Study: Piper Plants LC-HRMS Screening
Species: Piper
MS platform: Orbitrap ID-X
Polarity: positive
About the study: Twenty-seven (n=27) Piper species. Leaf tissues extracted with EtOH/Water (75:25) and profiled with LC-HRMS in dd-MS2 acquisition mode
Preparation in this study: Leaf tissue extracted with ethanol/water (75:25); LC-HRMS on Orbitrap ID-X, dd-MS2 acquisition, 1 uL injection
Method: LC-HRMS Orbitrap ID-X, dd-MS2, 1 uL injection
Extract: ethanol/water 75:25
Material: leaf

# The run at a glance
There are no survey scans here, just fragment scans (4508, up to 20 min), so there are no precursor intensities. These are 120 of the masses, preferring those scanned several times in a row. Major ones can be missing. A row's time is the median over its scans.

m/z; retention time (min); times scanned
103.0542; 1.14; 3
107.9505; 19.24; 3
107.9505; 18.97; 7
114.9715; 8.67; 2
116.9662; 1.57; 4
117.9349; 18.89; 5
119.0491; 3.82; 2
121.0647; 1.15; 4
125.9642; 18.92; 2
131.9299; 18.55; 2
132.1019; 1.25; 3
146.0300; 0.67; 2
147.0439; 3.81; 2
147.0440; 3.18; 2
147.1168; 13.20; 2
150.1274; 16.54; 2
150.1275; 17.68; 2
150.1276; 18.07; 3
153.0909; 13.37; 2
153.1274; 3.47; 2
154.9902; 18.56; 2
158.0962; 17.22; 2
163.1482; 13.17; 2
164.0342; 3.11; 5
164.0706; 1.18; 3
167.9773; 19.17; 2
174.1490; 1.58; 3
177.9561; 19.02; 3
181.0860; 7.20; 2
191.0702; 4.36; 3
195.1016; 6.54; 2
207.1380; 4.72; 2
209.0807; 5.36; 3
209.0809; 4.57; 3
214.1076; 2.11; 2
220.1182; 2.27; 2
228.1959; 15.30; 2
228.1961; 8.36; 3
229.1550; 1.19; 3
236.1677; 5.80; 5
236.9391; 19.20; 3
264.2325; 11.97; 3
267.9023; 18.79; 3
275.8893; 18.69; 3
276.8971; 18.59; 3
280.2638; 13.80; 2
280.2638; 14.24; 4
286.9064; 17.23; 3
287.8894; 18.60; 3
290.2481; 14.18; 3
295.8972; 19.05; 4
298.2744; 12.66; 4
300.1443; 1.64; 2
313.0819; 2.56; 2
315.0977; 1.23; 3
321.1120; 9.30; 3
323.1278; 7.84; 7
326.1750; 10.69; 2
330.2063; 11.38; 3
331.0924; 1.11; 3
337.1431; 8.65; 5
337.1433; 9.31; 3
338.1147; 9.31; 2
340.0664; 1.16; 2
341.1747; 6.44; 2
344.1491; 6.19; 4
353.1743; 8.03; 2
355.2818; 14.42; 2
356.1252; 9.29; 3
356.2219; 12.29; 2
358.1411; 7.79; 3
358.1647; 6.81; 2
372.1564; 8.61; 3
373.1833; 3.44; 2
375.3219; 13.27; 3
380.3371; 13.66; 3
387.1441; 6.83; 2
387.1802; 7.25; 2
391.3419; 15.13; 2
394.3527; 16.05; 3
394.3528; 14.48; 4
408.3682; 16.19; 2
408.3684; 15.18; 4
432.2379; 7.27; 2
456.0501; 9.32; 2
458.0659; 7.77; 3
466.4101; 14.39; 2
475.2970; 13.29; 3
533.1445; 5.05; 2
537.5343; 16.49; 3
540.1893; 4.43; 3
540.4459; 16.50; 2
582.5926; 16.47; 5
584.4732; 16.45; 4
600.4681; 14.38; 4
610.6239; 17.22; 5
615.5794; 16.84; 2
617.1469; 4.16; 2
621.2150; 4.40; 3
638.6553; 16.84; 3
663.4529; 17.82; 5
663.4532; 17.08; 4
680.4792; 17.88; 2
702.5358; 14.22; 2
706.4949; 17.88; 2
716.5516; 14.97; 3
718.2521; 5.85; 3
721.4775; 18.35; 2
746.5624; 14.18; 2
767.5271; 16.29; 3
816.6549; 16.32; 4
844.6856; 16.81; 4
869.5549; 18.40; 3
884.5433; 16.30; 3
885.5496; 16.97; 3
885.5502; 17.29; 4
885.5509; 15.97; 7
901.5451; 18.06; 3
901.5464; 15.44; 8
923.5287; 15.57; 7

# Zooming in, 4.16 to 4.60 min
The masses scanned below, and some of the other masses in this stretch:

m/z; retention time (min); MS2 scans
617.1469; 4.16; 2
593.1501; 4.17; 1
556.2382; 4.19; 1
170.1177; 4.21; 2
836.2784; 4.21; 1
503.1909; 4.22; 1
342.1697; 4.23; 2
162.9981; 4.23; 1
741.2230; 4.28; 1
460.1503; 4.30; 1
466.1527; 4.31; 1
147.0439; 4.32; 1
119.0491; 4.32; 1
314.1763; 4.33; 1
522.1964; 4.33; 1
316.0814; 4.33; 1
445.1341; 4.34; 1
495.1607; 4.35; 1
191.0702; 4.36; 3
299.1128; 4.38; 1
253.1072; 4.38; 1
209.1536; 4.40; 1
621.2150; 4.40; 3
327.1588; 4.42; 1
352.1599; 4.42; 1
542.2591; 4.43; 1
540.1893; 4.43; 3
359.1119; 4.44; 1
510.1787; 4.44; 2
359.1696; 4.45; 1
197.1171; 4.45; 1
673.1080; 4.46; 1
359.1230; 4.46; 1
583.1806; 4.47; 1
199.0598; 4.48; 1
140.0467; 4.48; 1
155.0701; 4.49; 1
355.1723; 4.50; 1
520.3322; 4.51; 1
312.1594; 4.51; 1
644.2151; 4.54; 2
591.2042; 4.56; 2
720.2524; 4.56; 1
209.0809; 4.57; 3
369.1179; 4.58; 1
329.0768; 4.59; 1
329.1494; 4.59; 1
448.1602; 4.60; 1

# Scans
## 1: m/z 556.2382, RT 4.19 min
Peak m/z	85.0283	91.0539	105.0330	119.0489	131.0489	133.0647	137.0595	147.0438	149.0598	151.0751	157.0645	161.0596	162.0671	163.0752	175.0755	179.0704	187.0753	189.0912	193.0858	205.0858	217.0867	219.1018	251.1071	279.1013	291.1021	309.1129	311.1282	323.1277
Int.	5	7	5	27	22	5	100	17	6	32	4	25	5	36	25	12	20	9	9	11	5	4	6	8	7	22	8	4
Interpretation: Tentatively COc1cc(C(OC2OC(CO)C(O)C(O)C2O)C(CO)Oc2ccc(C=CCO)cc2OC)ccc1O or a related isomer (C26H34O12, [M+NH4]+).
Peaks:
291.1021 C19H15O3+
279.1013 C18H15O3+
251.1071 C17H15O2+
219.1018 C13H15O3+
205.0858 C12H13O3+
193.0858 C11H13O3+
189.0912 C12H13O2+
187.0753 C12H11O2+
179.0704 C10H11O3+
175.0755 C11H11O2+
163.0752 C10H11O2+
161.0596 C10H9O2+
151.0751 C9H11O2+
149.0598 C9H9O2+
147.0438 C9H7O2+
137.0595 C8H9O2+
133.0647 C9H9O+
131.0489 C9H7O+
119.0489 C8H7O+
105.0330 C7H5O+
91.0539 C7H7+
85.0283 C4H5O2+

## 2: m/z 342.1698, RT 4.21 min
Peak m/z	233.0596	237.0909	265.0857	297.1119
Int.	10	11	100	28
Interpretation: Composition C20H24NO4+; not identified further.
Peaks:
297.1119 C18H17O4+
265.0857 C17H13O3+
237.0909 C16H13O2+

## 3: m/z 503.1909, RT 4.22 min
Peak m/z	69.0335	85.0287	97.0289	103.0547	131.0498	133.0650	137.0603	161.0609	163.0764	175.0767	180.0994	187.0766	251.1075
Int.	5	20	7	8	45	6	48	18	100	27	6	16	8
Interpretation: Appears at about the same time as scan 1, and together they fit one molecule, C26H34O12, as [M+NH4]+ there and [M+H-2H2O]+ here. Going by this scan only: Small ions: 97.0289 C5H5O2+, 85.0287 C4H5O2+, 69.0335 C4H5O+.

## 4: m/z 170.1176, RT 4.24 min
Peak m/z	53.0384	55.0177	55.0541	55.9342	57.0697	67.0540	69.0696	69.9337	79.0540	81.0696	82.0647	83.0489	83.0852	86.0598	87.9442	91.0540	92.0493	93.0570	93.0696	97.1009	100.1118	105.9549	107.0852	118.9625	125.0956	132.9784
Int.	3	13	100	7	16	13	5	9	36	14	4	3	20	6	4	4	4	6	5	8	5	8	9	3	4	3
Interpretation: Level 3: related to the [M+H-H2O]+ ion of Azelaic acid, O=C(O)CCCCCCCC(=O)O, with +HN -O (-0.9840 Da). That gives C9H16NO2+. Probably O replaced by NH (such as acid to amide); the site is not known. Treat the relationship as a lead only.
Peaks:
125.0956 C8H13O+
107.0852 C8H11+
100.1118 C6H14N+
97.1009 C7H13+
93.0696 C7H9+
91.0540 C7H7+
86.0598 C4H8NO+
83.0852 C6H11+
83.0489 C5H7O+
82.0647 C5H8N+
81.0696 C6H9+
79.0540 C6H7+
69.0696 C5H9+
67.0540 C5H7+
55.0541 C4H7+
55.0177 C3H3O+
53.0384 C4H5+

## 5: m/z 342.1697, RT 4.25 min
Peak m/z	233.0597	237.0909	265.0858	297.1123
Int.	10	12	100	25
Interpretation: Composition C20H24NO4+; not identified further.
Peaks:
297.1123 C18H17O4+
265.0858 C17H13O3+
237.0909 C16H13O2+

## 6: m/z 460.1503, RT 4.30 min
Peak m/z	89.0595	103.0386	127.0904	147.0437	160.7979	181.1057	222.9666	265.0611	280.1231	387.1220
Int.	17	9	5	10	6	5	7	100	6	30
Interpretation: Formula candidates: C25H22N3O6+ 0.64. Top candidate: [M+H]+ of C25H21N3O6. Assuming C25H22N3O6+: assigned product ions: 387.1220 C24H19O5+, 265.0611 C15H9N2O3+, 147.0437 C9H7O2+, 103.0386 C4H7O3+.

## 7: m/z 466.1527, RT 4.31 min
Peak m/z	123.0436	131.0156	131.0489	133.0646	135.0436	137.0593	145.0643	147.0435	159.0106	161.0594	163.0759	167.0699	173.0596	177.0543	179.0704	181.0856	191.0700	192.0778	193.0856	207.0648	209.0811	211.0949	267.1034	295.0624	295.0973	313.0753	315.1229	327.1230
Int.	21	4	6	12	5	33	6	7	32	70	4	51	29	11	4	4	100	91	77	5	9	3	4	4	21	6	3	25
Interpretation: Small ions: 123.0436 C7H7O2+. Formula candidates: C22H28NO8S+ 0.40.

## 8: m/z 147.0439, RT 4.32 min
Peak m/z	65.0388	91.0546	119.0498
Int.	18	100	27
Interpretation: Composition C9H7O2+; not identified further. May be an in-source fragment.
Peaks:
119.0498 C8H7O+
91.0546 C7H7+
65.0388 C5H5+

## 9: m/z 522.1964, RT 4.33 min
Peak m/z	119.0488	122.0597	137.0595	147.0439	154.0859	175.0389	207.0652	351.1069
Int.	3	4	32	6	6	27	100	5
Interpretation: Composition C25H32NO11+; not identified further.
Peaks:
351.1069 C17H19O8+
207.0652 C11H11O4+
175.0389 C10H7O3+
154.0859 C8H12NO2+
147.0439 C9H7O2+
137.0595 C8H9O2+
122.0597 C7H8NO+

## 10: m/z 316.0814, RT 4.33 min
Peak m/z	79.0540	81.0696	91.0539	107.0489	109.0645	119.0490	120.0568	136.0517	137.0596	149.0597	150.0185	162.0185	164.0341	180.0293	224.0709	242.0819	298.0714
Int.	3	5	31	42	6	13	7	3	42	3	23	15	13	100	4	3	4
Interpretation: Level 4: C16H14NO6+.
Peaks:
180.0293 C8H6NO4+
164.0341 C8H6NO3+
150.0185 C7H4NO3+
137.0596 C8H9O2+
119.0490 C8H7O+
109.0645 C7H9O+
107.0489 C7H7O+
91.0539 C7H7+
81.0696 C6H9+

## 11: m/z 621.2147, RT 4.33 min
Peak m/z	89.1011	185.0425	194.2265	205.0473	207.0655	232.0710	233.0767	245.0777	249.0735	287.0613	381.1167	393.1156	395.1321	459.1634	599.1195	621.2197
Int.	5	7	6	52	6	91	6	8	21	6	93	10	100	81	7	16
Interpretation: Ion C28H38NaO14+, likely [M+Na]+ of C28H38O14; structure open. Class: Lignan glycosides.
Structure candidates for C28H38O14 [M+Na]+, most likely first:
COc1cc(C=CCO)cc(OC)c1OC(CO)C(O)c1cc(OC)c(OC2OC(CO)C(O)C(O)C2O)c(OC)c1 (44%)
COc1cc(C(O)C(COC2OC(CO)C(O)C(O)C2O)Oc2c(OC)cc(CC=CO)cc2OC)cc(OC)c1O (4%)
COc1cc(OC(CO)C(O)c2cc(OC)c(OC3OC(CO)C(O)C(O)C3O)c(OC)c2)c(OC)cc1C=CCO (4%)
something else (48%)
Peaks:
621.2197 precursor
393.1156 C17H22NaO9+
381.1167 C18H21O9+
287.0613 C8H15O11+
249.0735 C11H14NaO5+
245.0777 C12H14NaO4+
232.0710 C11H13NaO4+•
207.0655 C11H11O4+
205.0473 C9H10NaO4+
185.0425 C6H10NaO5+

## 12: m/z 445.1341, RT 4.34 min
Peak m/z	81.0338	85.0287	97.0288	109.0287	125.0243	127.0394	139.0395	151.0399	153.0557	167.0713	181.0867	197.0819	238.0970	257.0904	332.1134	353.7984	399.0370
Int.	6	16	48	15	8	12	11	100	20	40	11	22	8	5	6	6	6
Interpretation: Small ions: 109.0287 C6H5O2+, 97.0288 C5H5O2+, 85.0287 C4H5O2+, 81.0338 C5H5O+.

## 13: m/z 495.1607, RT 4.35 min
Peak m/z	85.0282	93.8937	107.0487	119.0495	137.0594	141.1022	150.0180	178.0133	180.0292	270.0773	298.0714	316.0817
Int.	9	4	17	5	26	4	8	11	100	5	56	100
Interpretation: Formula candidates: C22H27N2O11+ 0.72. Assuming C22H27N2O11+: fragment formulas: 316.0817 C16H14NO6+, 298.0714 C16H12NO5+, 180.0292 C8H6NO4+, 150.0180 C7H4NO3+, 137.0594 C8H9O2+, 119.0495 C8H7O+, 107.0487 C7H7O+, 85.0282 C4H5O2+.

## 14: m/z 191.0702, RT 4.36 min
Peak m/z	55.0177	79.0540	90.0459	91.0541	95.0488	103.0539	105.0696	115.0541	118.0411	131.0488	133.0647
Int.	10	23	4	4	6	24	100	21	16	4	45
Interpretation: Composition C11H11O3+; not identified further.
Peaks:
133.0647 C9H9O+
118.0411 C8H6O+•
115.0541 C9H7+
105.0696 C8H9+
103.0539 C8H7+
95.0488 C6H7O+
91.0541 C7H7+
79.0540 C6H7+
55.0177 C3H3O+

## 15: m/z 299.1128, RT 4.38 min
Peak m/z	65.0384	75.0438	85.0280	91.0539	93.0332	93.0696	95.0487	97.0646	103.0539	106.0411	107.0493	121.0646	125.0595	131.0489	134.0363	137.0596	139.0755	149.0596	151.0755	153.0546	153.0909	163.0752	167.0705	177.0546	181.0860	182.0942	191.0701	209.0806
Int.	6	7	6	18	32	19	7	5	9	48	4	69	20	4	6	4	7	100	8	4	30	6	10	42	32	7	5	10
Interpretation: Ion C14H19O7+, likely [M+H]+ of C14H18O7; structure open.
Peaks:
209.0806 C11H13O4+
191.0701 C11H11O3+
181.0860 C10H13O3+
177.0546 C10H9O3+
167.0705 C9H11O3+
163.0752 C10H11O2+
153.0909 C9H13O2+
153.0546 C8H9O3+
151.0755 C9H11O2+
149.0596 C9H9O2+
139.0755 C8H11O2+
125.0595 C7H9O2+
121.0646 C8H9O+
107.0493 C7H7O+
106.0411 C7H6O+•
103.0539 C8H7+
97.0646 C6H9O+
95.0487 C6H7O+
93.0696 C7H9+
93.0332 C6H5O+
91.0539 C7H7+
85.0280 C4H5O2+
75.0438 C3H7O2+
65.0384 C5H5+

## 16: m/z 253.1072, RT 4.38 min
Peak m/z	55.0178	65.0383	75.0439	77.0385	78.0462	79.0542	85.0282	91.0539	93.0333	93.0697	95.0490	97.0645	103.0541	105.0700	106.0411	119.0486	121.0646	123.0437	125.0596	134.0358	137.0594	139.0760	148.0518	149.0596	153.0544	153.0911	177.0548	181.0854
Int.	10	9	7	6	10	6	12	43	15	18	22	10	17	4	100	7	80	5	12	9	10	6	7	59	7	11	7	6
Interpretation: Ion C13H17O5+, likely [M+H]+ of C13H16O5; structure open.
Peaks:
181.0854 C10H13O3+
177.0548 C10H9O3+
153.0911 C9H13O2+
153.0544 C8H9O3+
149.0596 C9H9O2+
139.0760 C8H11O2+
137.0594 C8H9O2+
125.0596 C7H9O2+
123.0437 C7H7O2+
121.0646 C8H9O+
119.0486 C8H7O+
106.0411 C7H6O+•
105.0700 C8H9+
103.0541 C8H7+
97.0645 C6H9O+
95.0490 C6H7O+
93.0697 C7H9+
93.0333 C6H5O+
91.0539 C7H7+
85.0282 C4H5O2+
79.0542 C6H7+
77.0385 C6H5+
75.0439 C3H7O2+
65.0383 C5H5+
55.0178 C3H3O+

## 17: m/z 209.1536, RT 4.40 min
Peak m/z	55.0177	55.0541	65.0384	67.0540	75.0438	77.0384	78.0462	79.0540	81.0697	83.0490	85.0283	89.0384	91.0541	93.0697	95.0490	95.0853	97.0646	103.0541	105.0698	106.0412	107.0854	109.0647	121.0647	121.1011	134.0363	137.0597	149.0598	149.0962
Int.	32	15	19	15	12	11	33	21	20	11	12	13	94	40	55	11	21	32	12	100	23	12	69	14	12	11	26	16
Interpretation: Ion C13H21O2+, likely [M+H]+ of C13H20O2; structure open.
Structure candidates for C13H20O2 [M+H]+, most likely first:
CC(=O)C=CC12OC1(C)CCCC2(C)C (7%)
hydroxy-beta-ionone, CC(=O)C=CC1=C(C)CC(O)CC1(C)C (6%)
something else (87%)
Peaks:
149.0962 C10H13O+
137.0597 C8H9O2+
121.1011 C9H13+
121.0647 C8H9O+
109.0647 C7H9O+
107.0854 C8H11+
106.0412 C7H6O+•
105.0698 C8H9+
103.0541 C8H7+
97.0646 C6H9O+
95.0853 C7H11+
95.0490 C6H7O+
93.0697 C7H9+
91.0541 C7H7+
89.0384 C7H5+
85.0283 C4H5O2+
83.0490 C5H7O+
81.0697 C6H9+
79.0540 C6H7+
78.0462 C6H6+•
77.0384 C6H5+
75.0438 C3H7O2+
67.0540 C5H7+
65.0384 C5H5+
55.0541 C4H7+
55.0177 C3H3O+

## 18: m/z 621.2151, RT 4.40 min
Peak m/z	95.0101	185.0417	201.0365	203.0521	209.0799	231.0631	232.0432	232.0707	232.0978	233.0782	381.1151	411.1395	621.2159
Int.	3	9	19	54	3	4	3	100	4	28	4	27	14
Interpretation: Ion C28H38NaO14+, likely [M+Na]+ of C28H38O14; structure open.
Structure candidates for C28H38O14 [M+Na]+, most likely first:
COc1cc(C(OC2OC(CO)C(O)C(O)C2O)C(CO)Oc2c(OC)cc(C=CCO)cc2OC)cc(OC)c1O (49%)
COc1cc(C(O)C(COC2OC(CO)C(O)C(O)C2O)Oc2c(OC)cc(CC=CO)cc2OC)cc(OC)c1O (10%)
COc1cc(C(O)C(COC2C(O)OC(CO)C(O)C2O)Oc2c(OC)cc(C=CCO)cc2OC)cc(OC)c1O (4%)
something else (37%)
Peaks:
621.2159 precursor
411.1395 C21H24NaO7+
233.0782 C11H14NaO4+
232.0707 C11H13NaO4+•
231.0631 C11H12NaO4+
203.0521 C6H12NaO6+
201.0365 C6H10NaO6+
185.0417 C6H10NaO5+

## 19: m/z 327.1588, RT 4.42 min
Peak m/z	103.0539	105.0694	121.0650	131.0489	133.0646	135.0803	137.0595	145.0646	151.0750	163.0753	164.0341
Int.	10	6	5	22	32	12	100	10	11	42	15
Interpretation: Composition C20H23O4+; not identified further.
Peaks:
163.0753 C10H11O2+
151.0750 C9H11O2+
145.0646 C10H9O+
137.0595 C8H9O2+
135.0803 C9H11O+
133.0646 C9H9O+
131.0489 C9H7O+
121.0650 C8H9O+
105.0694 C8H9+
103.0539 C8H7+

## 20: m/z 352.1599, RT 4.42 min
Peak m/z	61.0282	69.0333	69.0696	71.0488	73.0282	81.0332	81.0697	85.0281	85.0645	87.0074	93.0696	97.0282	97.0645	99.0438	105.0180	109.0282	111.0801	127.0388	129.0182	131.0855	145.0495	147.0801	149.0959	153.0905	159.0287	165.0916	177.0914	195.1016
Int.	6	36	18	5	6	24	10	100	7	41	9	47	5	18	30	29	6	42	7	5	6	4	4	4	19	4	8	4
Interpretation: Ion C14H26NO9+, likely [M+NH4]+ of C14H22O9; structure open.
Structure candidates for C14H22O9 [M+NH4]+, most likely first:
CC(C)=CCOC1OC(COC(=O)CC(=O)O)C(O)C(O)C1O (in silico) (10%)
C=CC(C)(C)OC1OC(COC(=O)CC(=O)O)C(O)C(O)C1O (in silico) (4%)
something else (86%)
Peaks:
195.1016 C11H15O3+
177.0914 C11H13O2+
159.0287 C6H7O5+
147.0801 C10H11O+
145.0495 C6H9O4+
131.0855 C10H11+
129.0182 C5H5O4+
127.0388 C6H7O3+
111.0801 C7H11O+
109.0282 C6H5O2+
105.0180 C3H5O4+
99.0438 C5H7O2+
97.0645 C6H9O+
97.0282 C5H5O2+
93.0696 C7H9+
87.0074 C3H3O3+
85.0645 C5H9O+
85.0281 C4H5O2+
81.0697 C6H9+
81.0332 C5H5O+
73.0282 C3H5O2+
71.0488 C4H7O+
69.0696 C5H9+
69.0333 C4H5O+
61.0282 C2H5O2+

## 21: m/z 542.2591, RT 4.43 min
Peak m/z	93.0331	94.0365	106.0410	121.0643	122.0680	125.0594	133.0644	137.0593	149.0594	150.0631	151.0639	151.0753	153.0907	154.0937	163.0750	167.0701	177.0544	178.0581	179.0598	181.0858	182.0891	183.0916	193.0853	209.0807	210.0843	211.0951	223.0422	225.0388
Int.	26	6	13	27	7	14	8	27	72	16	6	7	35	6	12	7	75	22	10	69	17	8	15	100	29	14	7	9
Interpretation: Ion formula probably C26H40NO11+.
Peaks:
225.0388 C10H9O6+
209.0807 C11H13O4+
193.0853 C11H13O3+
181.0858 C10H13O3+
177.0544 C10H9O3+
167.0701 C9H11O3+
163.0750 C10H11O2+
153.0907 C9H13O2+
151.0753 C9H11O2+
149.0594 C9H9O2+
137.0593 C8H9O2+
133.0644 C9H9O+
125.0594 C7H9O2+
121.0643 C8H9O+
106.0410 C7H6O+•
93.0331 C6H5O+

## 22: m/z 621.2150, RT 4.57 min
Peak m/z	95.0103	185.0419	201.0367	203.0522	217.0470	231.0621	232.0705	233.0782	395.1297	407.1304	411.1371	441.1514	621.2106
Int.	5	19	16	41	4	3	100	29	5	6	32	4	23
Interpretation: Ion C28H38NaO14+, likely [M+Na]+ of C28H38O14; structure open.
Structure candidates for C28H38O14 [M+Na]+, most likely first:
COc1cc(C(OC2OC(CO)C(O)C(O)C2O)C(CO)Oc2c(OC)cc(C=CCO)cc2OC)cc(OC)c1O (49%)
COc1cc(C(O)C(COC2OC(CO)C(O)C(O)C2O)Oc2c(OC)cc(CC=CO)cc2OC)cc(OC)c1O (10%)
COc1cc(C(O)C(COC2C(O)OC(CO)C(O)C2O)Oc2c(OC)cc(C=CCO)cc2OC)cc(OC)c1O (4%)
something else (37%)
Peaks:
621.2106 precursor
407.1304 C18H24NaO9+
395.1297 C17H24NaO9+
233.0782 C11H14NaO4+
232.0705 C11H13NaO4+•
217.0470 C10H10NaO4+
203.0522 C6H12NaO6+
201.0367 C6H10NaO6+
185.0419 C6H10NaO5+
95.0103 C3H4NaO2+

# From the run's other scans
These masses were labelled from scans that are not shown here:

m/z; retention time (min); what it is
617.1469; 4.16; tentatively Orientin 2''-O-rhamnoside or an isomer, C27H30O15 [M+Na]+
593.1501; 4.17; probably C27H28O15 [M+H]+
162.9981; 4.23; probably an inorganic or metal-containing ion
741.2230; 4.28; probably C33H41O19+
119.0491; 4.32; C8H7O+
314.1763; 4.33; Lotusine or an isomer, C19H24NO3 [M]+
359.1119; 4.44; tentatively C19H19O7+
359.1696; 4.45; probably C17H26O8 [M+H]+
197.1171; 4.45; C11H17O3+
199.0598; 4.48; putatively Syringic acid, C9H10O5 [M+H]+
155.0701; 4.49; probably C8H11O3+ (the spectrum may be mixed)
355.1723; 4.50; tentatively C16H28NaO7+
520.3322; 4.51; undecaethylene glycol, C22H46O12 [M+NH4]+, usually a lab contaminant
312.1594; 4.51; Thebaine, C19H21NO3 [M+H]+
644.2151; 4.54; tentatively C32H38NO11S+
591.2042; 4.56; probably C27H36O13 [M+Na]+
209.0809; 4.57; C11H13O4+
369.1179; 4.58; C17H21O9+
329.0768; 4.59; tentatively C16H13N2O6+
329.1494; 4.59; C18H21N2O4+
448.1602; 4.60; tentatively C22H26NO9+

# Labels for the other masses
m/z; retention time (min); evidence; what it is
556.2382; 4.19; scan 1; tentatively COc1cc(C(OC2OC(CO)C(O)C(O)C2O)C(CO)Oc2ccc(C=CCO)cc2OC)ccc1O or an isomer, C26H34O12 [M+NH4]+
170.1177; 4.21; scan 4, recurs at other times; C9H16NO2+ (perhaps background, or a peak's tail)
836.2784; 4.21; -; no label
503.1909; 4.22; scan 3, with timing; probably [M+H-2H2O]+ of the molecule that gives 556.2382 (C26H34O12)
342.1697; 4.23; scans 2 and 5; C20H24NO4+
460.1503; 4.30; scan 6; no label
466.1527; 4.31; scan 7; no label
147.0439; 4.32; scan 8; C9H7O2+
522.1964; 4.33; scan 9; C25H32NO11+
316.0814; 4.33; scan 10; C16H14NO6+
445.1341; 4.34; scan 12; no label
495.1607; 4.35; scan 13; no label
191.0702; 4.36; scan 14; C11H11O3+
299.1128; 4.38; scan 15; probably C14H18O7 [M+H]+
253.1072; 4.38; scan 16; probably C13H16O5 [M+H]+
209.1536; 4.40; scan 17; probably C13H20O2 [M+H]+
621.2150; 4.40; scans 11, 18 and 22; probably C28H38O14 [M+Na]+
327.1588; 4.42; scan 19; C20H23O4+
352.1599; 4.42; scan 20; probably C14H22O9 [M+NH4]+
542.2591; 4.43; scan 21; tentatively C26H40NO11+
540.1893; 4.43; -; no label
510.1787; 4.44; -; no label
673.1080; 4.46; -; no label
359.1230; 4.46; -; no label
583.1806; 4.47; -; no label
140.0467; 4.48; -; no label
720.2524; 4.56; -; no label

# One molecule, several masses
- At 4.19 min, 2 masses probably come from one molecule, tentatively COc1cc(C(OC2OC(CO)C(O)C(O)C2O)C(CO)Oc2ccc(C=CCO)cc2OC)ccc1O or an isomer (C26H34O12): 556.2382 [M+NH4]+ and 503.1909 [M+H-2H2O]+.